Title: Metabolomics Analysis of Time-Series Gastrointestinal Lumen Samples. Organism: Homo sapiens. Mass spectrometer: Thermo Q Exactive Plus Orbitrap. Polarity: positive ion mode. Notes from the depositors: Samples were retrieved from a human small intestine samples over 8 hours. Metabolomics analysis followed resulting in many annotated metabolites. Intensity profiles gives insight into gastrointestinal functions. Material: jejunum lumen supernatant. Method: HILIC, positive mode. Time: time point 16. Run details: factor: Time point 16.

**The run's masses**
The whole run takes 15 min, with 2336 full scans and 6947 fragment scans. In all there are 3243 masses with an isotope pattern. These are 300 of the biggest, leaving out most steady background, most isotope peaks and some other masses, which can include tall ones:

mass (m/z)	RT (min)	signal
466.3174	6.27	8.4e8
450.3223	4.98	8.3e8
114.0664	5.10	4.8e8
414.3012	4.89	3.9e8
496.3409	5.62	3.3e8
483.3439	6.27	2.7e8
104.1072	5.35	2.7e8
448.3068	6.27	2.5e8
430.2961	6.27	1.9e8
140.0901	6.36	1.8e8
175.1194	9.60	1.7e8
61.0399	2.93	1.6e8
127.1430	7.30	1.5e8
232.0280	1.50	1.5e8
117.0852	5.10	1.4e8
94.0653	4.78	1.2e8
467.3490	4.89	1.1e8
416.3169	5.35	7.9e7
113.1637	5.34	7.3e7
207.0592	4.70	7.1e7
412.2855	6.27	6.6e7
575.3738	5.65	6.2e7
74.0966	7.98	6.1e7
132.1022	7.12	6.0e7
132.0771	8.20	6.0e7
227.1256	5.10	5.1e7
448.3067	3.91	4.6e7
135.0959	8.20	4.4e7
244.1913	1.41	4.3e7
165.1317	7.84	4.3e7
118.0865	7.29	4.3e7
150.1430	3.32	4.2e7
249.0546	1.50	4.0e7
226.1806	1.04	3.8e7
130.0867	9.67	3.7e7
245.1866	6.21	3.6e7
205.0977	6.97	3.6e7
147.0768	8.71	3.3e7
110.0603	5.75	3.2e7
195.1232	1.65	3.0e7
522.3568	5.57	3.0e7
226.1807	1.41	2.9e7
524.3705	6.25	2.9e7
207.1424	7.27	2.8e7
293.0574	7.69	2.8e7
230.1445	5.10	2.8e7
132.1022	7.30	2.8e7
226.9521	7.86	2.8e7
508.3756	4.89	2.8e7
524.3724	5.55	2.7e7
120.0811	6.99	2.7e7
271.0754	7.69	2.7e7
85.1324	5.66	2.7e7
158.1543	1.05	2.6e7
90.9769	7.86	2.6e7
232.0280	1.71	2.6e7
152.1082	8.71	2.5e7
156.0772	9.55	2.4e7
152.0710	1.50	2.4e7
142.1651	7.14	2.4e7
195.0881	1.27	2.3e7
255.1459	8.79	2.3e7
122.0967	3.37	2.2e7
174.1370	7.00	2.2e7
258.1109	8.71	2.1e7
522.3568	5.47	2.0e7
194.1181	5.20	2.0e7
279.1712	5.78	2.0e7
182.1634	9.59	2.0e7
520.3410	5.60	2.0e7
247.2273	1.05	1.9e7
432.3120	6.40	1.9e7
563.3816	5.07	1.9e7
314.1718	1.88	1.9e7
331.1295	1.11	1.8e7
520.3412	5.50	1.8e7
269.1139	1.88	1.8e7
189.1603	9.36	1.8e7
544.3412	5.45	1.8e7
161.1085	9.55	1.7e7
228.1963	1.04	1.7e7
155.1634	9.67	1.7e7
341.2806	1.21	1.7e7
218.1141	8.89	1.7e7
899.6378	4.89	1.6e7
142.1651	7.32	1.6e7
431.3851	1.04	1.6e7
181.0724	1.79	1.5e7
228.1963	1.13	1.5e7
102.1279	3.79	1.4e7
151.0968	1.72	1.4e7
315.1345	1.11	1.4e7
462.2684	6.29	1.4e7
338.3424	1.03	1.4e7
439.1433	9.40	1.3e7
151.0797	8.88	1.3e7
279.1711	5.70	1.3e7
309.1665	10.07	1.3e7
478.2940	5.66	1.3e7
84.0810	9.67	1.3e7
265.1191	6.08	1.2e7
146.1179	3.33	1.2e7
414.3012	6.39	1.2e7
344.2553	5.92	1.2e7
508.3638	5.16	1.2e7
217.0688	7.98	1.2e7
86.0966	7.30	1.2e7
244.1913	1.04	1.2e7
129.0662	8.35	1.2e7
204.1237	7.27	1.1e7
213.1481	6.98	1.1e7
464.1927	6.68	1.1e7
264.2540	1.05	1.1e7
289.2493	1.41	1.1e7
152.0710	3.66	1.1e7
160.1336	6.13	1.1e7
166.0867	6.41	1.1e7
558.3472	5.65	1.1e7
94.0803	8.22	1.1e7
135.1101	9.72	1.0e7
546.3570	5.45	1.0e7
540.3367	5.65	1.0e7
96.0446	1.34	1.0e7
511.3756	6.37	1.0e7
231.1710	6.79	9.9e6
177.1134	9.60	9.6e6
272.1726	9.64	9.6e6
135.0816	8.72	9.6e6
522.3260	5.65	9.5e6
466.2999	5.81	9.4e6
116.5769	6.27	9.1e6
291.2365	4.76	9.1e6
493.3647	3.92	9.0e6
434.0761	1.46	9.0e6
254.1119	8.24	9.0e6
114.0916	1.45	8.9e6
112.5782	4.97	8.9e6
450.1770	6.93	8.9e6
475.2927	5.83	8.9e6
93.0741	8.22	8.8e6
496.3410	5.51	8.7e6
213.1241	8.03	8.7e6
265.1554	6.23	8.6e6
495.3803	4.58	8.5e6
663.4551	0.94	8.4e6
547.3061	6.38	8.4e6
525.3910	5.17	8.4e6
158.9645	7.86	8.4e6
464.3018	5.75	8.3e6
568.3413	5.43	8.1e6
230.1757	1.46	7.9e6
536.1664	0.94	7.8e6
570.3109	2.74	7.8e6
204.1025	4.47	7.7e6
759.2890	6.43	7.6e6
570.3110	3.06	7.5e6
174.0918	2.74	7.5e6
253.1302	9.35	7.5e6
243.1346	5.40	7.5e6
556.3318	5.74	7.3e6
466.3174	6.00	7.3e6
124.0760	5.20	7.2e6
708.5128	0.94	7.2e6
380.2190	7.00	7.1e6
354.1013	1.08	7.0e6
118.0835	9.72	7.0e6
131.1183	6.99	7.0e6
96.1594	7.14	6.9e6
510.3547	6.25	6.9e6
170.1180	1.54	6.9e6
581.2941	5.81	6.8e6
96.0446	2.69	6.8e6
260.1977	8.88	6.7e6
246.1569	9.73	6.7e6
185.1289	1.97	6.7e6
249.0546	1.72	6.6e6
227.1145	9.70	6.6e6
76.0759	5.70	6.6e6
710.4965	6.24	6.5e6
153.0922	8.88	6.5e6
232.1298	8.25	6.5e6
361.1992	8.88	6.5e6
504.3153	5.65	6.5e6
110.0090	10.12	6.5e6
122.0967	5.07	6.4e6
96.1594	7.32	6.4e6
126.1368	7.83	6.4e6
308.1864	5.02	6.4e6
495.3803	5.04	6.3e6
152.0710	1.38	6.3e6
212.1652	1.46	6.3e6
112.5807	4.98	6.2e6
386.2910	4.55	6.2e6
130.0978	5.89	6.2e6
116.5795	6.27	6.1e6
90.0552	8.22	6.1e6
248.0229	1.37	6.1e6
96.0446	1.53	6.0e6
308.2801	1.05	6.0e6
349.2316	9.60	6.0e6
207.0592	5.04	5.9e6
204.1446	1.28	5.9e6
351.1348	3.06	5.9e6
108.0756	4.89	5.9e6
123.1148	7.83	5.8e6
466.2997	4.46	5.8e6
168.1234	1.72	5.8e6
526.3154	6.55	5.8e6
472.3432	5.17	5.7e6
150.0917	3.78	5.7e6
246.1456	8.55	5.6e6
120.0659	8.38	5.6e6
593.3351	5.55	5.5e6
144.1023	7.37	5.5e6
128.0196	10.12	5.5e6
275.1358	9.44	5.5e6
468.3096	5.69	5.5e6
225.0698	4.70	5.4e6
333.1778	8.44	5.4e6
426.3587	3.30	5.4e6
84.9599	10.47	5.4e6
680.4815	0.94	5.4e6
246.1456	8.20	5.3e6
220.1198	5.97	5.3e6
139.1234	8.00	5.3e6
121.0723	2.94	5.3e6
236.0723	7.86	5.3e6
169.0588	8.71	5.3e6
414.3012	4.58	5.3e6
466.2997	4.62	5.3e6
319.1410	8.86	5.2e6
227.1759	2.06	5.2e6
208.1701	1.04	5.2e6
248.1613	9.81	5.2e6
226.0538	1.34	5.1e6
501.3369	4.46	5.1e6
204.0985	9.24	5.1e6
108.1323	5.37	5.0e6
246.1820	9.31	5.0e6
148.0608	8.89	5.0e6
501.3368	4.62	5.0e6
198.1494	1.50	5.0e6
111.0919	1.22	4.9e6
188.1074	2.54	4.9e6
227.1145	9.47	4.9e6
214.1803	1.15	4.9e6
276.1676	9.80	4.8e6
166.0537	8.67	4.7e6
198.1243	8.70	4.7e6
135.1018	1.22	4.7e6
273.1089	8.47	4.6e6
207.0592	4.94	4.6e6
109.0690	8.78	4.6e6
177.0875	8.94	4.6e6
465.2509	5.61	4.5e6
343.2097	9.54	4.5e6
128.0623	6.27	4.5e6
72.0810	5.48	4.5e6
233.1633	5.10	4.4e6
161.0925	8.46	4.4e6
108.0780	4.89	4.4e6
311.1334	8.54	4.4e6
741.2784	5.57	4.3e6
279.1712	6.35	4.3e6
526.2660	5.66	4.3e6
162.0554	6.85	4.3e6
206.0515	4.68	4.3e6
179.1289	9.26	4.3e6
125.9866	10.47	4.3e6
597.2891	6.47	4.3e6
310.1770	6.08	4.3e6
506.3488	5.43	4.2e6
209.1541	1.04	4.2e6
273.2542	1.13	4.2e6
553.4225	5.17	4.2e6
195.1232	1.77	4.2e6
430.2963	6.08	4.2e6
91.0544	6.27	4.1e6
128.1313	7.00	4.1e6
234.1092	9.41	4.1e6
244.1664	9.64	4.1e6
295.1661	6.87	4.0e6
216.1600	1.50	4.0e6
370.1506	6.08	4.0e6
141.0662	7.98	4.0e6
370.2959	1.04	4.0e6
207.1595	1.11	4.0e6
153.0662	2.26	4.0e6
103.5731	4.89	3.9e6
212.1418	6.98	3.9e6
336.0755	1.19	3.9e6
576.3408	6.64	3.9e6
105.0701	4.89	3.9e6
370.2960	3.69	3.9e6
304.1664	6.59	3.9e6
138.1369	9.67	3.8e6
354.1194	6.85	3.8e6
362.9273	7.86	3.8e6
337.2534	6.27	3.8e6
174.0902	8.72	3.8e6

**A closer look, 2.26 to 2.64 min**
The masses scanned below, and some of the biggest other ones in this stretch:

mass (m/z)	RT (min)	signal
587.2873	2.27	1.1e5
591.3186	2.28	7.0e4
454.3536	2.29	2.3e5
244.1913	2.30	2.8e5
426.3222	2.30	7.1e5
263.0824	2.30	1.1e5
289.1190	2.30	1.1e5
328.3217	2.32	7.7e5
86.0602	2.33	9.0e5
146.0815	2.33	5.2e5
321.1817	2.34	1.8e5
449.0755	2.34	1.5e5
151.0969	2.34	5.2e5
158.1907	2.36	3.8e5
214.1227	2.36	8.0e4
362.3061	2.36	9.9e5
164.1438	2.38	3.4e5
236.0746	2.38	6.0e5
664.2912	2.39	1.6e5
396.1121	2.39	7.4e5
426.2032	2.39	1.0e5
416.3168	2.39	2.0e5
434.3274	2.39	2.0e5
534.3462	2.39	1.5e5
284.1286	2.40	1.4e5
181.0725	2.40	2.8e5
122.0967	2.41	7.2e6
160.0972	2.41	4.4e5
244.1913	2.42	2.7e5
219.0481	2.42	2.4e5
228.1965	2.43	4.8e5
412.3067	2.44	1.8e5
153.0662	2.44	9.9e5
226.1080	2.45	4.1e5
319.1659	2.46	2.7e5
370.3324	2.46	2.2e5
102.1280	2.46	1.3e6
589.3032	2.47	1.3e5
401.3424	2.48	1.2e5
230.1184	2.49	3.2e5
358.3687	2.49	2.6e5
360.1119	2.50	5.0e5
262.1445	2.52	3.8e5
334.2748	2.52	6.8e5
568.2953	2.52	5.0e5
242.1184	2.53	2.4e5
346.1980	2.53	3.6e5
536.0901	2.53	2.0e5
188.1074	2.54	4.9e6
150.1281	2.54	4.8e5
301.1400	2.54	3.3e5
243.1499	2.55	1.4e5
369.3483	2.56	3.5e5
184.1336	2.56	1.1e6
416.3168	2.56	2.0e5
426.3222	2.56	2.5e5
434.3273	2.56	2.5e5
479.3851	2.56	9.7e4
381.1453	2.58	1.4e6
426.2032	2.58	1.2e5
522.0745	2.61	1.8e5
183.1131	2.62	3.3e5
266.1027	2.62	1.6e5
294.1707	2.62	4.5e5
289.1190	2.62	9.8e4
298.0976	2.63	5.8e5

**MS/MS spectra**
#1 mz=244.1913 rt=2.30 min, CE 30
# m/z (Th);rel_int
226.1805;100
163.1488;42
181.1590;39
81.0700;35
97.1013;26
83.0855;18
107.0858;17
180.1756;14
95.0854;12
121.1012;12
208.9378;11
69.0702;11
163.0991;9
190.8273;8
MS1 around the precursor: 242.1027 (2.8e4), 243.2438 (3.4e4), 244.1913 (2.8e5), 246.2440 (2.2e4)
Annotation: C13H26NO3+; most likely C13H25NO3 as [M+H]+. No structure assigned. Estimated probability 0.95. Class: Fatty Acyls.
Chance of each structure for C13H25NO3 [M+H]+: 12-formamidododecanoic acid, O=CNCCCCCCCCCCCC(=O)O: 0.16; N-Undecanoylglycine, CCCCCCCCCCC(=O)NCC(=O)O: 0.09; 13-amino-13-oxotridecanoic acid, NC(=O)CCCCCCCCCCCC(=O)O (in silico): 0.03; not listed: 0.72
Annotated peaks: 69.0702 C5H9+; 81.0700 C6H9+; 83.0855 C6H11+; 95.0854 C7H11+; 97.1013 C7H13+; 107.0858 C8H11+; 121.1012 C9H13+; 163.1488 C12H19+; 180.1756 C12H22N+; 181.1590 C12H21O+; 226.1805 C13H24NO2+

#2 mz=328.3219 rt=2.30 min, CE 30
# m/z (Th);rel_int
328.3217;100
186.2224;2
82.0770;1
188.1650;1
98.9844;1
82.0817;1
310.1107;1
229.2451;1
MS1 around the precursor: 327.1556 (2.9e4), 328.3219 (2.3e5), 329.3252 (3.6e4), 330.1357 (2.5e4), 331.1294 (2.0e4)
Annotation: C20H42NO2+; most likely C20H42NO2 as [M]+. No structure assigned. Estimated probability 0.83.
Annotated peaks: 186.2224 C12H28N+; 188.1650 C10H22NO2+; 328.3217 C20H42NO2+ precursor

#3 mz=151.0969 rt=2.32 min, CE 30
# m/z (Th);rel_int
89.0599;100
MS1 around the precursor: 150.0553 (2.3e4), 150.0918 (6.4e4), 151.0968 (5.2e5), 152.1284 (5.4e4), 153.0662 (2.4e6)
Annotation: C6H15O4+; most likely C6H14O4 as [M+H]+. No structure assigned. Estimated probability 0.93.
Chance of each structure for C6H14O4 [M+H]+: Triethylene glycol, OCCOCCOCCO: 0.41; not listed: 0.59
Annotated peaks: 89.0599 C4H9O2+

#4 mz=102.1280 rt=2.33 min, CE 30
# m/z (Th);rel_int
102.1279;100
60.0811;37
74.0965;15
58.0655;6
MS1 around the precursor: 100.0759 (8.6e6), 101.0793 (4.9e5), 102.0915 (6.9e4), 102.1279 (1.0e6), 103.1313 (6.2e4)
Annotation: Ion formula C6H16N+; adduct and structure open. Estimated probability 1.00. Class: Organonitrogen compounds.
Annotated peaks: 58.0655 C3H8N+; 60.0811 C3H10N+; 74.0965 C4H12N+; 102.1279 C6H16N+ precursor

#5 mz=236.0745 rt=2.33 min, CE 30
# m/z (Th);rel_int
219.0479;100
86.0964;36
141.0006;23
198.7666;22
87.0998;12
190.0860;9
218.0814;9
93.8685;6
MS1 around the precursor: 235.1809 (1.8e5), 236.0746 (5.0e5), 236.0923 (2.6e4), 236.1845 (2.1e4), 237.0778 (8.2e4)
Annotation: C12H10O2S, seen as [M+NH4]+; assigned to Diphenylsulfone, O=S(=O)(c1ccccc1)c1ccccc1. Estimated probability 0.96.
Chance of each structure for C12H10O2S [M+NH4]+: Diphenylsulfone, O=S(=O)(c1ccccc1)c1ccccc1: 0.96; not listed: 0.04
Annotated peaks: 141.0006 C6H5O2S+ (piece *S(=O)(=O)c1ccccc1); 190.0860 C11H12NO2+; 219.0479 C12H11O2S+

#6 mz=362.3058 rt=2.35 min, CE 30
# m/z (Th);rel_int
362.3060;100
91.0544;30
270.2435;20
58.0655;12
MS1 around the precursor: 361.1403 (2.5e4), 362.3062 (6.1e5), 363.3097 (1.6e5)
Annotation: [M]+ of C23H40NO2; probably C[N+](C)(CCCCCCCCCCCCCC(=O)O)Cc1ccccc1 or a near isomer. Estimated probability 0.77. Class: Benzene and substituted derivatives.
Annotated peaks: 58.0655 C3H8N+; 91.0544 C7H7+; 270.2435 C16H32NO2+; 362.3060 C23H40NO2+ precursor

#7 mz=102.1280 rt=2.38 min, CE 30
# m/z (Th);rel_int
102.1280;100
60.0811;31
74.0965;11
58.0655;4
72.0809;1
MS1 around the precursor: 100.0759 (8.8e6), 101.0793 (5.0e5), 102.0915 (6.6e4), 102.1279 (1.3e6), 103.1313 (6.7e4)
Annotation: Ion formula C6H16N+; adduct and structure open. Estimated probability 1.00. Class: Organonitrogen compounds.
Annotated peaks: 58.0655 C3H8N+; 60.0811 C3H10N+; 72.0809 C4H10N+; 74.0965 C4H12N+; 102.1280 C6H16N+ precursor

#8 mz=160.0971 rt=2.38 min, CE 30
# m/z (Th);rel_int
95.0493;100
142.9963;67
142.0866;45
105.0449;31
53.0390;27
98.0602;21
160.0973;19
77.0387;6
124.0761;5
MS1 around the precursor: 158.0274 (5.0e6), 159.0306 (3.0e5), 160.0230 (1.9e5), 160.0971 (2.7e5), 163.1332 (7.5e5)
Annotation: C7H14NO3+; most likely C7H13NO3 as [M+H]+. No structure assigned. Estimated probability 0.91.
Chance of each structure for C7H13NO3 [M+H]+: calystegine A3, OC1CC2CCC(O)(N2)C1O: 0.13; 8-azabicyclo[3.2.1]octane-1,2,7-triol, OC1CCC2CC(O)C1(O)N2: 0.08; not listed: 0.79
Annotated peaks: 53.0390 C4H5+; 77.0387 C6H5+; 95.0493 C6H7O+; 98.0602 C5H8NO+; 124.0761 C7H10NO+; 142.0866 C7H12NO2+; 160.0973 C7H14NO3+ precursor

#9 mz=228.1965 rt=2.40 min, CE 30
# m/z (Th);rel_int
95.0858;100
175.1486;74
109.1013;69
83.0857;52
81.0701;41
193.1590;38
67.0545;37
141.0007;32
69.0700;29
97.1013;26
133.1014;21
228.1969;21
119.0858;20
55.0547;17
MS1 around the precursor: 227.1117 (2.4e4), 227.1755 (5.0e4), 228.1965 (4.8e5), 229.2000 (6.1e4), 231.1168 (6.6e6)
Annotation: Ion formula C13H26NO2+; adduct and structure open. Estimated probability 1.00.
Annotated peaks: 55.0547 C4H7+; 67.0545 C5H7+; 69.0700 C5H9+; 81.0701 C6H9+; 83.0857 C6H11+; 95.0858 C7H11+; 97.1013 C7H13+; 109.1013 C8H13+; 119.0858 C9H11+; 133.1014 C10H13+; 175.1486 C13H19+; 193.1590 C13H21O+; 228.1969 C13H26NO2+ precursor

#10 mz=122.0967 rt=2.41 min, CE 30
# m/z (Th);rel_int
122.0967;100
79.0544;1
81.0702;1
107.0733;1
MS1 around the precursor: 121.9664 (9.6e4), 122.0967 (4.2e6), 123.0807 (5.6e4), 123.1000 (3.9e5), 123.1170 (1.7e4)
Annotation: Ion formula C8H12N+; adduct and structure open. Estimated probability 1.00.
Annotated peaks: 79.0544 C6H7+; 81.0702 C6H9+; 107.0733 C7H9N+•; 122.0967 C8H12N+ precursor

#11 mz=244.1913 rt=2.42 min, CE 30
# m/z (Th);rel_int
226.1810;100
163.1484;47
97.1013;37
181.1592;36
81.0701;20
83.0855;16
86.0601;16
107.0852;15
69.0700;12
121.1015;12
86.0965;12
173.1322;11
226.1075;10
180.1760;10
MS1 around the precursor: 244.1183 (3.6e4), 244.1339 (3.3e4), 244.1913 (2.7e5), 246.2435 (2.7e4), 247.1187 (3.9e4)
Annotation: C13H26NO3+; most likely C13H25NO3 as [M+H]+. No structure assigned. Estimated probability 0.93. Class: Fatty Acyls.
Chance of each structure for C13H25NO3 [M+H]+: 12-formamidododecanoic acid, O=CNCCCCCCCCCCCC(=O)O: 0.16; N-Undecanoylglycine, CCCCCCCCCCC(=O)NCC(=O)O: 0.09; 13-amino-13-oxotridecanoic acid, NC(=O)CCCCCCCCCCCC(=O)O (in silico): 0.03; not listed: 0.72
Annotated peaks: 69.0700 C5H9+; 81.0701 C6H9+; 83.0855 C6H11+; 86.0601 C4H8NO+; 86.0965 C5H12N+; 97.1013 C7H13+; 107.0852 C8H11+; 121.1015 C9H13+; 163.1484 C12H19+; 173.1322 C13H17+; 180.1760 C12H22N+; 181.1592 C12H21O+; 226.1810 C13H24NO2+

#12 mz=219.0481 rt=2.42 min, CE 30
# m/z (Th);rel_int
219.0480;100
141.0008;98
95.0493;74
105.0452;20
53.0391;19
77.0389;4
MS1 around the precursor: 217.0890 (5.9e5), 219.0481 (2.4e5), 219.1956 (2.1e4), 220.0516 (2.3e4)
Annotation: Ion formula C12H11O2S+; adduct and structure open. Estimated probability 1.00. Class: Benzene and substituted derivatives.
Annotated peaks: 53.0391 C4H5+; 77.0389 C6H5+; 95.0493 C6H7O+; 141.0008 C6H5O2S+; 219.0480 C12H11O2S+ precursor

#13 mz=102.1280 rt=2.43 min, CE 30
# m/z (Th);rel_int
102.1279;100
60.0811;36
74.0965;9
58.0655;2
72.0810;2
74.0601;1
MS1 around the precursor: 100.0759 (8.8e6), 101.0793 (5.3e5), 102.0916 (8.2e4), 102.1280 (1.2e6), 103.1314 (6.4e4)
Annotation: Ion formula C6H16N+; adduct and structure open. Estimated probability 1.00. Class: Organonitrogen compounds.
Annotated peaks: 58.0655 C3H8N+; 60.0811 C3H10N+; 72.0810 C4H10N+; 74.0965 C4H12N+; 102.1279 C6H16N+ precursor

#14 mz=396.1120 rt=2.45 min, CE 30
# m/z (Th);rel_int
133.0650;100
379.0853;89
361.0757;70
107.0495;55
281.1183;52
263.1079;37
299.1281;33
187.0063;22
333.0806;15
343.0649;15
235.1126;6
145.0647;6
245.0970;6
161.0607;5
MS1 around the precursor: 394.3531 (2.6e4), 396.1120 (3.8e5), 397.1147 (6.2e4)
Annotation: [M+NH4]+ of C18H18O7S; a weak lead is Enterolactone 3''-sulfate, O=C1OCC(Cc2cccc(OS(=O)(=O)O)c2)C1Cc1cccc(O)c1 or something close to it. Estimated probability 0.53. Class: Furanoid lignans.
Annotated peaks: 107.0495 C7H7O+; 133.0650 C9H9O+; 145.0647 C10H9O+; 161.0607 C10H9O2+; 187.0063 C7H7O4S+; 235.1126 C17H15O+; 299.1281 C18H19O4+; 333.0806 C17H17O5S+; 343.0649 C18H15O5S+; 361.0757 C18H17O6S+; 379.0853 C18H19O7S+

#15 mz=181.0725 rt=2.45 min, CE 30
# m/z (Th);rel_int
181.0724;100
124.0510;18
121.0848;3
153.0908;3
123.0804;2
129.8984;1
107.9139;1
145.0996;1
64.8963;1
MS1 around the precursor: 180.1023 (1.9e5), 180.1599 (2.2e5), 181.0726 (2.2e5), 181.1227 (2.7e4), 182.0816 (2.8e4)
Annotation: [M+H]+ of C7H8N4O2; best candidate, uncertain: Theophylline, Cn1c(=O)c2[nH]cnc2n(C)c1=O. Estimated probability 0.63.
Chance of each structure for C7H8N4O2 [M+H]+: Theophylline, Cn1c(=O)c2[nH]cnc2n(C)c1=O: 0.63; Paraxanthine, Cn1c(O)nc2ncn(C)c2c1=O: 0.10; CN1C(=O)CNC(=O)c2[nH]cnc21: 0.06; not listed: 0.21
Annotated peaks: 123.0804 C6H9N3+•; 124.0510 C5H6N3O+; 181.0724 C7H9N4O2+ precursor

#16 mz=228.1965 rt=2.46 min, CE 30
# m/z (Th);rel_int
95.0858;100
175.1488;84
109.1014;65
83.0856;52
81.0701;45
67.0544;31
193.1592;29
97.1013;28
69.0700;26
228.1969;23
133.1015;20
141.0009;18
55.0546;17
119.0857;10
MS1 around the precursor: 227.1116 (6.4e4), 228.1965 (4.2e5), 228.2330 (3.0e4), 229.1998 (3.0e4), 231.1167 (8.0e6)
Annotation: Ion formula C13H26NO2+; adduct and structure open. Estimated probability 1.00. Class: Fatty Acyls.
Annotated peaks: 55.0546 C4H7+; 67.0544 C5H7+; 69.0700 C5H9+; 81.0701 C6H9+; 83.0856 C6H11+; 95.0858 C7H11+; 97.1013 C7H13+; 109.1014 C8H13+; 119.0857 C9H11+; 133.1015 C10H13+; 175.1488 C13H19+; 193.1592 C13H21O+; 228.1969 C13H26NO2+ precursor

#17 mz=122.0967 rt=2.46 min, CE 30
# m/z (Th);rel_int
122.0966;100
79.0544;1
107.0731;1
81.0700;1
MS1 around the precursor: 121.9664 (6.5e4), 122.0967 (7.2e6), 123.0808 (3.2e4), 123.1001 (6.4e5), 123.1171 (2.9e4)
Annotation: Ion formula C8H12N+; adduct and structure open. Estimated probability 1.00.
Annotated peaks: 79.0544 C6H7+; 81.0700 C6H9+; 107.0731 C7H9N+•; 122.0966 C8H12N+ precursor

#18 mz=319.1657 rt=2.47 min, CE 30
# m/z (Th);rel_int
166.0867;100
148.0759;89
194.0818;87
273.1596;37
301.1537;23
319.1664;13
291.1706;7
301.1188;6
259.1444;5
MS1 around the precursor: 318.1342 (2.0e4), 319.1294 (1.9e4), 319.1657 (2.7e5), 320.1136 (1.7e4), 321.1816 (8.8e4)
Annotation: C17H23N2O4+; most likely C17H22N2O4 as [M+H]+. No structure assigned. Estimated probability 0.95.
Annotated peaks: 148.0759 C9H10NO+; 166.0867 C9H12NO2+; 194.0818 C10H12NO3+; 259.1444 C15H19N2O2+; 273.1596 C16H21N2O2+; 291.1706 C16H23N2O3+; 319.1664 C17H23N2O4+ precursor

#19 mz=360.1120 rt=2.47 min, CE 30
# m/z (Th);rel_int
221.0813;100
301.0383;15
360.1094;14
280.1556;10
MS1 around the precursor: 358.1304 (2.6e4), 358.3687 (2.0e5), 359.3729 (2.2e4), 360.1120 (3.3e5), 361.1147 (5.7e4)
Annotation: C15H22NO7S+; most likely C15H22NO7S as [M]+. No structure assigned. Estimated probability 0.84.
Chance of each structure for C15H22NO7S [M]+: COc1cc(C=CC(=O)OCC[N+](C)(C)C)ccc1OS(=O)(=O)O (in silico): 0.14; COc1ccc(C=CC(=O)OCC[N+](C)(C)C)cc1OS(=O)(=O)O (in silico): 0.03; not listed: 0.83
Annotated peaks: 221.0813 C12H13O4+; 280.1556 C15H22NO4+; 301.0383 C12H13O7S+; 360.1094 C15H22NO7S+ precursor

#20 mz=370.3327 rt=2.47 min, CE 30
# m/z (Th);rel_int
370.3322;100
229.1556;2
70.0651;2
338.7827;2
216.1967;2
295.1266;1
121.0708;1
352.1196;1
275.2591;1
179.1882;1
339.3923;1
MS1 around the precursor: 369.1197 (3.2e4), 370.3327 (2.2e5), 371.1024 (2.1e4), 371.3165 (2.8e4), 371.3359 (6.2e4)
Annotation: Tentative composition C22H44NO3+. This scan alone may not settle the call.

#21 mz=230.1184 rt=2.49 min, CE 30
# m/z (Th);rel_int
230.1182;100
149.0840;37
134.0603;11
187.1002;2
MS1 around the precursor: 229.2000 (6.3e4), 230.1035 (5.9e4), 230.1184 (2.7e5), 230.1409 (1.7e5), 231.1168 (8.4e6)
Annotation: Tentative composition C14H16NO2+. Estimated probability 0.73.
Annotated peaks: 134.0603 C8H8NO+; 149.0840 C9H11NO+•; 230.1182 C14H16NO2+ precursor

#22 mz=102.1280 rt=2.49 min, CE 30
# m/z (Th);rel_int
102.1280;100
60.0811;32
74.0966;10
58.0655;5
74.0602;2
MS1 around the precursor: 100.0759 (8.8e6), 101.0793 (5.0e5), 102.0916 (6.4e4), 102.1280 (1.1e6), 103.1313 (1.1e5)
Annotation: Ion formula C6H16N+; adduct and structure open. Estimated probability 1.00. Class: Organonitrogen compounds.
Annotated peaks: 58.0655 C3H8N+; 60.0811 C3H10N+; 74.0966 C4H12N+; 102.1280 C6H16N+ precursor

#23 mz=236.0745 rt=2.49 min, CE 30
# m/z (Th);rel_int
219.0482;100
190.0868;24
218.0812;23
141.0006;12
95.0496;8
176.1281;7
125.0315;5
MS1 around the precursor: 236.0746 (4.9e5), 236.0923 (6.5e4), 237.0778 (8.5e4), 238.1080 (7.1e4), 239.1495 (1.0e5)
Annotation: Ion formula C12H14NO2S+; adduct and structure open. Estimated probability 0.91.
Annotated peaks: 95.0496 C6H7O+; 141.0006 C6H5O2S+; 190.0868 C11H12NO2+; 219.0482 C12H11O2S+

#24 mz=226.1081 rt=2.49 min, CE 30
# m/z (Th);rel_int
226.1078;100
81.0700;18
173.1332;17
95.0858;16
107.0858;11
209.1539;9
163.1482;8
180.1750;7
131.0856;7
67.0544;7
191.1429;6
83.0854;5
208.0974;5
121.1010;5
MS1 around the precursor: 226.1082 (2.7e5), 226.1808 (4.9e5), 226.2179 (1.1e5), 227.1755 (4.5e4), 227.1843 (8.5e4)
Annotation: Ion formula C11H16NO4+; adduct and structure open. Estimated probability 0.92.
Annotated peaks: 67.0544 C5H7+; 81.0700 C6H9+; 83.0854 C6H11+; 95.0858 C7H11+; 107.0858 C8H11+; 121.1010 C9H13+; 131.0856 C10H11+; 208.0974 C11H14NO3+; 226.1078 C11H16NO4+ precursor

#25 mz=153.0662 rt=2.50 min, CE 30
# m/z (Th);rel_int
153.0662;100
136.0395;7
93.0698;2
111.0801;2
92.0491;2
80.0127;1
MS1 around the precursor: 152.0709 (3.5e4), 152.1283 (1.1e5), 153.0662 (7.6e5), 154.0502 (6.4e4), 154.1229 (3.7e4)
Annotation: [M+H]+ of C7H8N2O2; best candidate, uncertain: N1-Methyl-4-pyridone-3-carboxamide, Cn1ccc(=O)c(C(N)=O)c1. Estimated probability 0.65.
Chance of each structure for C7H8N2O2 [M+H]+: N1-Methyl-4-pyridone-3-carboxamide, Cn1ccc(=O)c(C(N)=O)c1: 0.65; not listed: 0.35
Annotated peaks: 80.0127 C4H2NO+; 92.0491 C6H6N+; 136.0395 C7H6NO2+; 153.0662 C7H9N2O2+ precursor

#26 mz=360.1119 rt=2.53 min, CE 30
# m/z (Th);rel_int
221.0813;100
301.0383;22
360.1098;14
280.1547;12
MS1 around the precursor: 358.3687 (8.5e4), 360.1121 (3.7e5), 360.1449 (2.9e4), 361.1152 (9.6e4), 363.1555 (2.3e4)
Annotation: C15H22NO7S+; most likely C15H22NO7S as [M]+. No structure assigned. Estimated probability 0.84.
Chance of each structure for C15H22NO7S [M]+: COc1cc(C=CC(=O)OCC[N+](C)(C)C)ccc1OS(=O)(=O)O (in silico): 0.14; COc1ccc(C=CC(=O)OCC[N+](C)(C)C)cc1OS(=O)(=O)O (in silico): 0.03; not listed: 0.83
Annotated peaks: 221.0813 C12H13O4+; 280.1547 C15H22NO4+; 301.0383 C12H13O7S+; 360.1098 C15H22NO7S+ precursor

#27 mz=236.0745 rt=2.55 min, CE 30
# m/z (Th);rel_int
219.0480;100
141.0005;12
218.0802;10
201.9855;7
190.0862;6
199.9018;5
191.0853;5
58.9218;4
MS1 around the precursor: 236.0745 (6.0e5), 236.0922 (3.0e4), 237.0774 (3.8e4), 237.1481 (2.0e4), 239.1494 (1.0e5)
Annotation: Likely Diphenylsulfone, O=S(=O)(c1ccccc1)c1ccccc1 (C12H10O2S, [M+NH4]+). Estimated probability 0.88.
Chance of each structure for C12H10O2S [M+NH4]+: Diphenylsulfone, O=S(=O)(c1ccccc1)c1ccccc1: 0.88; not listed: 0.12
Annotated peaks: 141.0005 C6H5O2S+ (piece *S(=O)(=O)c1ccccc1); 190.0862 C11H12NO2+; 219.0480 C12H11O2S+

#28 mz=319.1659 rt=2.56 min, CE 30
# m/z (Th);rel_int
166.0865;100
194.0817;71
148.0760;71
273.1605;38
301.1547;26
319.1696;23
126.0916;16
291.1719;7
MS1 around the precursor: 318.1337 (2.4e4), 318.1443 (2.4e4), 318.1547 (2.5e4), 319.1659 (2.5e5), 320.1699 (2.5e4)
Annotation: C17H23N2O4+; most likely C17H22N2O4 as [M+H]+. No structure assigned. Estimated probability 0.94.
Annotated peaks: 126.0916 C7H12NO+; 148.0760 C9H10NO+; 166.0865 C9H12NO2+; 194.0817 C10H12NO3+; 273.1605 C16H21N2O2+; 291.1719 C16H23N2O3+; 301.1547 C17H21N2O3+; 319.1696 C17H23N2O4+ precursor

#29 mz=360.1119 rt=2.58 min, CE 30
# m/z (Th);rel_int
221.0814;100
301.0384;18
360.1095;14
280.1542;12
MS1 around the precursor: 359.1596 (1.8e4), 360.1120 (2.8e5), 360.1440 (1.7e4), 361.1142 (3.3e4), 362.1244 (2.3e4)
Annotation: C15H22NO7S+; most likely C15H22NO7S as [M]+. No structure assigned. Estimated probability 0.84.
Chance of each structure for C15H22NO7S [M]+: COc1cc(C=CC(=O)OCC[N+](C)(C)C)ccc1OS(=O)(=O)O (in silico): 0.14; COc1ccc(C=CC(=O)OCC[N+](C)(C)C)cc1OS(=O)(=O)O (in silico): 0.03; not listed: 0.83
Annotated peaks: 221.0814 C12H13O4+; 280.1542 C15H22NO4+; 301.0384 C12H13O7S+; 360.1095 C15H22NO7S+ precursor

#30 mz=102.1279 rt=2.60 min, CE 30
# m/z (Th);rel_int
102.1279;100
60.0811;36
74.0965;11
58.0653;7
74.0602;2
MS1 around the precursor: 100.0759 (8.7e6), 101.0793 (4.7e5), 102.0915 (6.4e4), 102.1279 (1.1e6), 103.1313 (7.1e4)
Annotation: Ion formula C6H16N+; adduct and structure open. Estimated probability 1.00. Class: Organonitrogen compounds.
Annotated peaks: 58.0653 C3H8N+; 60.0811 C3H10N+; 74.0965 C4H12N+; 102.1279 C6H16N+ precursor

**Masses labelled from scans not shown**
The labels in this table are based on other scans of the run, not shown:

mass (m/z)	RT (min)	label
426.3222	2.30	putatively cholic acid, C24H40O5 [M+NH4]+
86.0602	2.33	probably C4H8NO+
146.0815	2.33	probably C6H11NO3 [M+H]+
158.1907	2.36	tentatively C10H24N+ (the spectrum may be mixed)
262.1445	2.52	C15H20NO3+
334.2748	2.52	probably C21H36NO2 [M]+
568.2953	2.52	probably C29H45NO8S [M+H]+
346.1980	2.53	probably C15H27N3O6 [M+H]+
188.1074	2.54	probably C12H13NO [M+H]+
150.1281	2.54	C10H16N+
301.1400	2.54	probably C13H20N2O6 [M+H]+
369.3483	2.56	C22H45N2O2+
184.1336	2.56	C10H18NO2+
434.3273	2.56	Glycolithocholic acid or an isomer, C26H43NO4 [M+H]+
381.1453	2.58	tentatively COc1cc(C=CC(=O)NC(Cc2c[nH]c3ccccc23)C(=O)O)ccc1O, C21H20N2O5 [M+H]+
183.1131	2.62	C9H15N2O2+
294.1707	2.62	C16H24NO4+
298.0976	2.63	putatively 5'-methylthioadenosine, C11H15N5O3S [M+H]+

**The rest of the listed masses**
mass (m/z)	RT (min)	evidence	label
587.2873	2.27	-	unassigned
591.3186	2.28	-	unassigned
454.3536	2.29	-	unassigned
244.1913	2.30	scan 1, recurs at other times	probably C13H25NO3 [M+H]+ (perhaps background, or a peak's tail)
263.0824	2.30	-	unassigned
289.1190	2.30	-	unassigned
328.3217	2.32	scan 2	probably C20H42NO2 [M]+
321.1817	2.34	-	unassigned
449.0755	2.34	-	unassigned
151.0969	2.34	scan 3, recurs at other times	probably C6H14O4 [M+H]+ (perhaps background, or a peak's tail)
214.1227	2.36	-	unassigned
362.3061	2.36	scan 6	likely C[N+](C)(CCCCCCCCCCCCCC(=O)O)Cc1ccccc1 or an isomer, C23H40NO2 [M]+
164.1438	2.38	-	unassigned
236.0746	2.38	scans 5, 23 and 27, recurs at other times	Diphenylsulfone, C12H10O2S [M+NH4]+, usually a lab contaminant (perhaps background, or a peak's tail)
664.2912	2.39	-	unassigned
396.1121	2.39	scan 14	tentatively Enterolactone 3''-sulfate or an isomer, C18H18O7S [M+NH4]+
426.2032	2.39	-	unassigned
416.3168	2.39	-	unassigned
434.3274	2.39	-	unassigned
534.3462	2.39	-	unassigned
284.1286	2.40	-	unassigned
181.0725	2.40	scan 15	tentatively Theophylline, C7H8N4O2 [M+H]+
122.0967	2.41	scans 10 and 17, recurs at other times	C8H12N+ (perhaps background, or a peak's tail)
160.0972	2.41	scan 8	probably C7H13NO3 [M+H]+
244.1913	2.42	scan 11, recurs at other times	probably C13H25NO3 [M+H]+ (perhaps background, or a peak's tail)
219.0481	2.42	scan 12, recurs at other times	C12H11O2S+ (perhaps background, or a peak's tail)
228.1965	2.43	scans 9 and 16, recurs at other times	C13H26NO2+ (perhaps background, or a peak's tail)
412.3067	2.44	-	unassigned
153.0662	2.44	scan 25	tentatively N1-Methyl-4-pyridone-3-carboxamide, C7H8N2O2 [M+H]+
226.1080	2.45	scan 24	C11H16NO4+
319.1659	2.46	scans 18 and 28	probably C17H22N2O4 [M+H]+
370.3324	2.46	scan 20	tentatively C22H44NO3+
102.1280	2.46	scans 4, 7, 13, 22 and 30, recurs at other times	C6H16N+ (perhaps background, or a peak's tail)
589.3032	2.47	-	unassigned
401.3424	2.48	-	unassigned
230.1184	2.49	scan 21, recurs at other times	tentatively C14H16NO2+ (perhaps background, or a peak's tail)
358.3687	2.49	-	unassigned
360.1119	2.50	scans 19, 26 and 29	probably C15H22NO7S [M]+
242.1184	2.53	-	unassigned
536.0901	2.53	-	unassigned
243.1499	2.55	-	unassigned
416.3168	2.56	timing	probably [M+H-H2O]+ of the molecule that gives 434.3273 (Glycolithocholic acid or an isomer)
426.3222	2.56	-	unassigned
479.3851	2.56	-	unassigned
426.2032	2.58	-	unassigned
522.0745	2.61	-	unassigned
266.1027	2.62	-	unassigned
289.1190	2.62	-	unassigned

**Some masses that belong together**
- At 2.56 min, 2 masses probably come from one molecule, Glycolithocholic acid or an isomer (C26H43NO4): 434.3273 [M+H]+ and 416.3168 [M+H-H2O]+.